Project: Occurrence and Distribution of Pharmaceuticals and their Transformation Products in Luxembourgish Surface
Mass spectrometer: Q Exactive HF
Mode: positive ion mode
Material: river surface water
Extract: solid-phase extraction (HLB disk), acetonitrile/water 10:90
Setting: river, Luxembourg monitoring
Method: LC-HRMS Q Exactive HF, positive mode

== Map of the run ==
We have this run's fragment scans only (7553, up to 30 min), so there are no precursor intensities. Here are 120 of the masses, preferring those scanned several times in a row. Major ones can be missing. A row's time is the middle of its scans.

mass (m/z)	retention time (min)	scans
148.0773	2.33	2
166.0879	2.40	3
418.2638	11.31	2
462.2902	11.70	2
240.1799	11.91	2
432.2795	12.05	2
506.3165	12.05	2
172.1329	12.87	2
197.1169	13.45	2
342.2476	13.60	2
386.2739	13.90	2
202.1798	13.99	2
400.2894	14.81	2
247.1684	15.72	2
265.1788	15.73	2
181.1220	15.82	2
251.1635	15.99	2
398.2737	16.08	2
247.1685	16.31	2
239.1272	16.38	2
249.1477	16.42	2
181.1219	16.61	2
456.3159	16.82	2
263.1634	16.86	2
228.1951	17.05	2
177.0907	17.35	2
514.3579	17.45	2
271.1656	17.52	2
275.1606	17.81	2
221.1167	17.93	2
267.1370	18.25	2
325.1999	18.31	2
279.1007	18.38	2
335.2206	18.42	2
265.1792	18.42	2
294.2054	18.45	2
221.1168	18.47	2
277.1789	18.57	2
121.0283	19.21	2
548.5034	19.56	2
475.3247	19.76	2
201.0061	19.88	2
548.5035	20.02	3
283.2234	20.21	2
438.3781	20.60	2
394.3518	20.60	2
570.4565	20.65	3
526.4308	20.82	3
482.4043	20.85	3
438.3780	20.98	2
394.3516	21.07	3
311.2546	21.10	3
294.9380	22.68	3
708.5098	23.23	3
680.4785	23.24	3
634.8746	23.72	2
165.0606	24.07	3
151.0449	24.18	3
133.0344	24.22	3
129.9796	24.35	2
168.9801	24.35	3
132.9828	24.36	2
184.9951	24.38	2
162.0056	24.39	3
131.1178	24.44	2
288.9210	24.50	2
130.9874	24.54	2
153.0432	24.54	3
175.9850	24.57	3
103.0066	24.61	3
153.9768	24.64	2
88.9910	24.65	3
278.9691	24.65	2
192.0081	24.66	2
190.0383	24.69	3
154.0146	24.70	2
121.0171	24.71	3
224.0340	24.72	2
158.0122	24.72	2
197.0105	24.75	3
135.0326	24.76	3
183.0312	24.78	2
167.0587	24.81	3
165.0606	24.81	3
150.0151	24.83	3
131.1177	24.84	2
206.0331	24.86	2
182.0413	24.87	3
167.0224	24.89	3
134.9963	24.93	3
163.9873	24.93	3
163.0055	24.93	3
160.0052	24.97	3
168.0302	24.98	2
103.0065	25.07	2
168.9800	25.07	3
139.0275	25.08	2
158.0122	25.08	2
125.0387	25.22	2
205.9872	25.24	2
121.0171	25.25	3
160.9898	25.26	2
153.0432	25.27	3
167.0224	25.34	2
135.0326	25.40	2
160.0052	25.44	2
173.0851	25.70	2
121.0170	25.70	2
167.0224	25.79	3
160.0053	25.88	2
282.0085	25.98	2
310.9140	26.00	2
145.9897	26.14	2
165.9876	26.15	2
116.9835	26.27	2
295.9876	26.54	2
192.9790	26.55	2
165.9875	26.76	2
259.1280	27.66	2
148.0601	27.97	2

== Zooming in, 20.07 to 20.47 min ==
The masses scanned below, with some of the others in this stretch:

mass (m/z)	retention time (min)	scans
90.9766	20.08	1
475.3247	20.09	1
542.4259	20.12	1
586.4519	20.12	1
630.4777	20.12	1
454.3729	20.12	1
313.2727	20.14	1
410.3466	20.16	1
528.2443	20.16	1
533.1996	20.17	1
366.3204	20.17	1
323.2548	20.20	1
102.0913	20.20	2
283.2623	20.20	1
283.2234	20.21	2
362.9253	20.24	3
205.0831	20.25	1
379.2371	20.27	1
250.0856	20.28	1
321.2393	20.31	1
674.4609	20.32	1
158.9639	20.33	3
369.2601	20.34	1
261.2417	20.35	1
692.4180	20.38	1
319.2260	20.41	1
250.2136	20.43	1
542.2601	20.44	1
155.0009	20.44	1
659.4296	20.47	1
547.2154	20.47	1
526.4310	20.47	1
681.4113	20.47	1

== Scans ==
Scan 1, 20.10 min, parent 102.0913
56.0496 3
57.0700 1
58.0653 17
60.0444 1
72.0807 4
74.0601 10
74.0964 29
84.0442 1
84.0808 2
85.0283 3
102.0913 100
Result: The ion is C5H12NO+.
Annotated peaks: 102.0913 C5H12NO+ (precursor); 84.0808 C5H10N+ loss of H2O; 74.0964 C4H12N+ loss of CO; 74.0601 C3H8NO+ loss of C2H4; 72.0807 C4H10N+ loss of CH2O; 60.0444 C2H6NO+ loss of C3H6; 58.0653 C3H8N+ loss of C2H4O; 57.0700 C4H9+ loss of CH3NO; 56.0496 C3H6N+ loss of C2H6O

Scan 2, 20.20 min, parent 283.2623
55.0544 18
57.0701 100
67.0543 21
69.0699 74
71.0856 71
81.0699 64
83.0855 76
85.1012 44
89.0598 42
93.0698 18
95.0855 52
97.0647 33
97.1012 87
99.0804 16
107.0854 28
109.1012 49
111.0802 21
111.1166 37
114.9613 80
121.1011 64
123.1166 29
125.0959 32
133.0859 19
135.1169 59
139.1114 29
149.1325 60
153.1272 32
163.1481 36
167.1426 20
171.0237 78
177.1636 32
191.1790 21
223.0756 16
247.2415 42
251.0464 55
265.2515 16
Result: The ion is C18H35O2+.
Annotated peaks: 265.2515 C18H33O+ loss of H2O; 247.2415 C18H31+ loss of 2 H2O; 167.1426 C11H19O+; 153.1272 C10H17O+; 149.1325 C11H17+; 139.1114 C9H15O+; 135.1169 C10H15+; 125.0959 C8H13O+; 123.1166 C9H15+; 121.1011 C9H13+; 111.1166 C8H15+; 111.0802 C7H11O+; 109.1012 C8H13+; 107.0854 C8H11+; 99.0804 C6H11O+; 97.1012 C7H13+; 97.0647 C6H9O+; 95.0855 C7H11+; 93.0698 C7H9+; 85.1012 C6H13+; 83.0855 C6H11+; 81.0699 C6H9+; 71.0856 C5H11+; 69.0699 C5H9+; 67.0543 C5H7+; 57.0701 C4H9+; 55.0544 C4H7+

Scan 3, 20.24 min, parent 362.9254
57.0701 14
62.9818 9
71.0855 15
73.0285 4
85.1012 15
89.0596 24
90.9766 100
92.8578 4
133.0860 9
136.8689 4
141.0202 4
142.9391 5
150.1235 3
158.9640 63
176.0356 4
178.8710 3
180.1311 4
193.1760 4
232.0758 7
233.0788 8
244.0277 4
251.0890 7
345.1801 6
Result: Likely salt cluster ion. This scan alone may not settle the call.

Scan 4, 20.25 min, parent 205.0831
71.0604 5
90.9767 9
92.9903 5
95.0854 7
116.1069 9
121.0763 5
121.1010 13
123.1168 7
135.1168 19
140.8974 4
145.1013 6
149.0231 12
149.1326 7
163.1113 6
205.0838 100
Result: Small ions: 121.1010 C9H13+, 95.0854 C7H11+, 71.0604 C3H7N2+.

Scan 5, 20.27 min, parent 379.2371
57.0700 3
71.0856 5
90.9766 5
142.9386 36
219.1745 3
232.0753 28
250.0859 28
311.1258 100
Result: Best ion formula, uncertain: C24H31N2O2+. Some main peaks are unassigned, so the spectrum may be mixed.

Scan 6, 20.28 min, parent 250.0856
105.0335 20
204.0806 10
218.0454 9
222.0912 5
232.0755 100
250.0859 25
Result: C16H12NO2+; most likely C16H11NO2 as [M+H]+. No structure assigned.
Structure candidates for C16H11NO2 [M+H]+, most likely first: 0.34 2-Cyano-3,3-diphenylacrylic acid, N#CC(C(=O)O)=C(c1ccccc1)c1ccccc1; 0.66 none of these
Annotated peaks: 250.0859 C16H12NO2+ (precursor); 232.0755 C16H10NO+ loss of H2O; 222.0912 C15H12NO+ loss of CO; 204.0806 C15H10N+ loss of CH2O2; 105.0335 C7H5O+

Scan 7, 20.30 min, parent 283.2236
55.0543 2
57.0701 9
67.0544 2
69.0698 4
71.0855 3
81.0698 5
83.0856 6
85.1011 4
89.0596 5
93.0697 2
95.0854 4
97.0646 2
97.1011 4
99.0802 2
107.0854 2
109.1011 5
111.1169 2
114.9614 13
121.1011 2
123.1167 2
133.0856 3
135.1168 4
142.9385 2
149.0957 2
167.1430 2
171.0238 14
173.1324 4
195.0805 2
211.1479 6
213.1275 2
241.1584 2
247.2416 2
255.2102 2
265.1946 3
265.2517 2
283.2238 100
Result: Small ions: 89.0596 C4H9O2+, 85.1011 C6H13+, 83.0856 C6H11+, 81.0698 C6H9+, 71.0855 C5H11+, 69.0698 C5H9+, 67.0544 C5H7+, 57.0701 C4H9+, 55.0543 C4H7+. Possible markers: 89.0596 (polyethylene glycol unit).

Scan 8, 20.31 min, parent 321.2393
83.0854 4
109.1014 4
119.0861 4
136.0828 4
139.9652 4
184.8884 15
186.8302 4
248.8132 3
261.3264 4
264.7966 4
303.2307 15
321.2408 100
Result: Small ions: 119.0861 C9H11+, 109.1014 C8H13+, 83.0854 C6H11+.

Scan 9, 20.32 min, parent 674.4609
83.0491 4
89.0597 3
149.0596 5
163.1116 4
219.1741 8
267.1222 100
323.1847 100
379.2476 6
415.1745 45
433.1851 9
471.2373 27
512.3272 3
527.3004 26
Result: [M+NH4]+ of C39H60O8, probably CC(C)(C)c1cc(CCC(=O)OCC(CO)(CO)COC(=O)CCc2cc(C(C)(C)C)c(O)c(C(C)(C)C)c2)cc(C(C)(C)C)c1O. Likely class: Benzene and substituted derivatives.
Structure candidates for C39H60O8 [M+NH4]+, most likely first: 0.76 CC(C)(C)c1cc(CCC(=O)OCC(CO)(CO)COC(=O)CCc2cc(C(C)(C)C)c(O)c(C(C)(C)C)c2)cc(C(C)(C)C)c1O; 0.24 none of these
Annotated peaks: 433.1851 C23H29O8+; 379.2476 C22H35O5+; 323.1847 C18H27O5+; 267.1222 C14H19O5+; 219.1741 C15H23O+; 149.0596 C9H9O2+

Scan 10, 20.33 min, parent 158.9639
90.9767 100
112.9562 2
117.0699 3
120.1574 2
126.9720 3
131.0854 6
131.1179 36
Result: Likely salt cluster ion. This scan alone may not settle the call.

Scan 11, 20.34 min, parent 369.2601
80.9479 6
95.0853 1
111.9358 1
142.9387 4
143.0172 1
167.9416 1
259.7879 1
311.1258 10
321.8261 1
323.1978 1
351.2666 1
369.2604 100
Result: The ion is C19H38NaO5+. This ion alone may not settle the call.

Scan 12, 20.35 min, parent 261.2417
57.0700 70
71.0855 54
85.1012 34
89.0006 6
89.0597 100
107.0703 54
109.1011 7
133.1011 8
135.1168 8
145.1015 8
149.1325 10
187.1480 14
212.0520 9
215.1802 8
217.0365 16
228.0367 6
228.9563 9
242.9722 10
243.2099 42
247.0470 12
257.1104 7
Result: Likely 2-(2-undecoxyethoxy)ethanol, CCCCCCCCCCCOCCOCCO or a close isomer (C15H32O3, [M+H]+).
Annotated peaks: 135.1168 C10H15+; 109.1011 C8H13+; 107.0703 C4H11O3+; 85.1012 C6H13+; 71.0855 C5H11+; 57.0700 C4H9+

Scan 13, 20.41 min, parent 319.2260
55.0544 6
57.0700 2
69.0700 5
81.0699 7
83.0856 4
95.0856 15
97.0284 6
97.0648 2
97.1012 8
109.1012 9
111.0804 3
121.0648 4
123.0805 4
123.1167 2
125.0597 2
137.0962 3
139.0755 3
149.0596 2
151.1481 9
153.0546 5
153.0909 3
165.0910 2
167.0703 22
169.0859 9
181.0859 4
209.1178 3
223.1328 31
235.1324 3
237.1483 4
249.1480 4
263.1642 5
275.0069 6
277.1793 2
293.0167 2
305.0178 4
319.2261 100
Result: C20H31O3+; most likely C20H30O3 as [M+H]+. No structure assigned.
Structure candidates for C20H30O3 [M+H]+, most likely first: 0.13 CCCc1c(CC=C(C)CC=CC(C)(C)C)oc(=O)c(C)c1O; 0.87 none of these
Annotated peaks: 319.2261 C20H31O3+ (precursor); 277.1793 C17H25O3+ loss of C3H6; 263.1642 C16H23O3+ loss of C4H8; 249.1480 C15H21O3+ loss of C5H10; 237.1483 C14H21O3+ loss of C6H10; 235.1324 C14H19O3+ loss of C6H12; 223.1328 C13H19O3+ loss of C7H12; 209.1178 C12H17O3+; 181.0859 C10H13O3+; 169.0859 C9H13O3+; 167.0703 C9H11O3+; 165.0910 C10H13O2+; 153.0909 C9H13O2+; 153.0546 C8H9O3+; 151.1481 C11H19+; 149.0596 C9H9O2+; 139.0755 C8H11O2+; 137.0962 C9H13O+; 125.0597 C7H9O2+; 123.1167 C9H15+; 123.0805 C8H11O+; 121.0648 C8H9O+; 111.0804 C7H11O+; 109.1012 C8H13+; 97.1012 C7H13+; 97.0648 C6H9O+; 97.0284 C5H5O2+; 95.0856 C7H11+; 83.0856 C6H11+; 81.0699 C6H9+; 69.0700 C5H9+; 57.0700 C4H9+; 55.0544 C4H7+

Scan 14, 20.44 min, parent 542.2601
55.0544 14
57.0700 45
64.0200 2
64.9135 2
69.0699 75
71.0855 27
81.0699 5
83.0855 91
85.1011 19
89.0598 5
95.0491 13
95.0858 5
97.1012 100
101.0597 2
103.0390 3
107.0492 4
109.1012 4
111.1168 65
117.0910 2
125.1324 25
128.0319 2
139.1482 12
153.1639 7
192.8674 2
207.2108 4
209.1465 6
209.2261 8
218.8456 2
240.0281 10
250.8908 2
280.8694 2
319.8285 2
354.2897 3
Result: C27H44NO6S2+; most likely C27H40O6S2 as [M+NH4]+. No structure assigned. This ion alone may not settle the call.
Annotated peaks: 209.2261 C15H29+; 207.2108 C15H27+; 153.1639 C11H21+; 139.1482 C10H19+; 125.1324 C9H17+; 111.1168 C8H15+; 109.1012 C8H13+; 97.1012 C7H13+; 95.0858 C7H11+; 95.0491 C6H7O+; 85.1011 C6H13+; 83.0855 C6H11+; 81.0699 C6H9+; 71.0855 C5H11+; 69.0699 C5H9+; 57.0700 C4H9+; 55.0544 C4H7+

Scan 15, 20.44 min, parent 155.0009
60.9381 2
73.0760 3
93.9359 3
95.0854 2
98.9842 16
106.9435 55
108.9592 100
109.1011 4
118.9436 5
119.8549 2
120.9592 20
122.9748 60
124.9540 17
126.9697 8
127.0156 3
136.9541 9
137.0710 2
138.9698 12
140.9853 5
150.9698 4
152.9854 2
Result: Losses from the precursor: CH4O to 122.9748, C2H6O to 108.9592.

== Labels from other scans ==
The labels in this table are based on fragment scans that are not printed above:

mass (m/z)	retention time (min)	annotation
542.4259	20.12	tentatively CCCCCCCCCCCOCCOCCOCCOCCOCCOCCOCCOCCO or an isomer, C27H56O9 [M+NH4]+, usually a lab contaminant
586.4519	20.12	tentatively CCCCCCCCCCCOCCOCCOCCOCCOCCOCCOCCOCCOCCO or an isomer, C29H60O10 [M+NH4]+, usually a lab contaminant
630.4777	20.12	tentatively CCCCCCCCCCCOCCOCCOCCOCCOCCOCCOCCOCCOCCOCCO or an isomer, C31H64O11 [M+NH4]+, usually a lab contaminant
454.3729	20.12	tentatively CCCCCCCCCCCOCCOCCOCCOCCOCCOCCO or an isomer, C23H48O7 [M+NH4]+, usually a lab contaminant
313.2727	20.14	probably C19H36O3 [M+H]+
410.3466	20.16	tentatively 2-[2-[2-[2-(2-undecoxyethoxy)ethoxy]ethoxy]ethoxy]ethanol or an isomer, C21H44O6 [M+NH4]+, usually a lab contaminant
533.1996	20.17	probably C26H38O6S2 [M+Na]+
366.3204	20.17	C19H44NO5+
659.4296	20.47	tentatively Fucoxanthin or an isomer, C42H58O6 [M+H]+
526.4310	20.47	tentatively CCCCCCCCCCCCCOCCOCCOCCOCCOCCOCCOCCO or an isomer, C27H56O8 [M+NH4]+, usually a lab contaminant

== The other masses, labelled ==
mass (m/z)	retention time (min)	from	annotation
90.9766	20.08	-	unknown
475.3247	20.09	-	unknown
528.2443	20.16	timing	probably [M+NH4]+ of the molecule that gives 533.1996 (C26H38O6S2)
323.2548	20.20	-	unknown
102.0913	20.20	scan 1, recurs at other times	C5H12NO+ (perhaps background, or a peak's tail)
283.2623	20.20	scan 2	C18H35O2+
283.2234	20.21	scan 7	unknown
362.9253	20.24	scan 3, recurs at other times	probably a salt cluster ion (perhaps background, or a peak's tail)
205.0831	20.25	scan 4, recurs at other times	unknown (perhaps background, or a peak's tail)
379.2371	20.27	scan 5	tentatively C24H31N2O2+ (the spectrum may be mixed)
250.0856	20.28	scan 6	probably C16H11NO2 [M+H]+
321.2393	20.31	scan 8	unknown
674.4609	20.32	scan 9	likely CC(C)(C)c1cc(CCC(=O)OCC(CO)(CO)COC(=O)CCc2cc(C(C)(C)C)c(O)c(C(C)(C)C)c2)cc(C(C)(C)C)c1O, C39H60O8 [M+NH4]+, usually a lab contaminant
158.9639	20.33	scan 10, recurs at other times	probably a salt cluster ion (perhaps background, or a peak's tail)
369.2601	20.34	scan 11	probably C19H38NaO5+
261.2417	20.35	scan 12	likely 2-(2-undecoxyethoxy)ethanol or an isomer, C15H32O3 [M+H]+, usually a lab contaminant
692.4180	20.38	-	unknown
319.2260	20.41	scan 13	probably C20H30O3 [M+H]+
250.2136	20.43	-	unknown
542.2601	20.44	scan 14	probably C27H40O6S2 [M+NH4]+
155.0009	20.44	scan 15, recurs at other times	unknown (perhaps background, or a peak's tail)
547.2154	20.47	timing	probably [M+Na]+ of the molecule that gives 542.2601 (C27H40O6S2)
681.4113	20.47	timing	probably [M+Na]+ of the molecule that gives 659.4296 (tentatively Fucoxanthin or an isomer)

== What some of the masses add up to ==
- At 20.17 min, 2 masses probably come from one molecule, C26H38O6S2: 533.1996 [M+Na]+ and 528.2443 [M+NH4]+.
- At 20.44 min, 2 masses probably come from one molecule, C27H40O6S2: 542.2601 [M+NH4]+ and 547.2154 [M+Na]+.
- At 20.47 min, 2 masses probably come from one molecule, tentatively Fucoxanthin or an isomer (C42H58O6): 659.4296 [M+H]+ and 681.4113 [M+Na]+.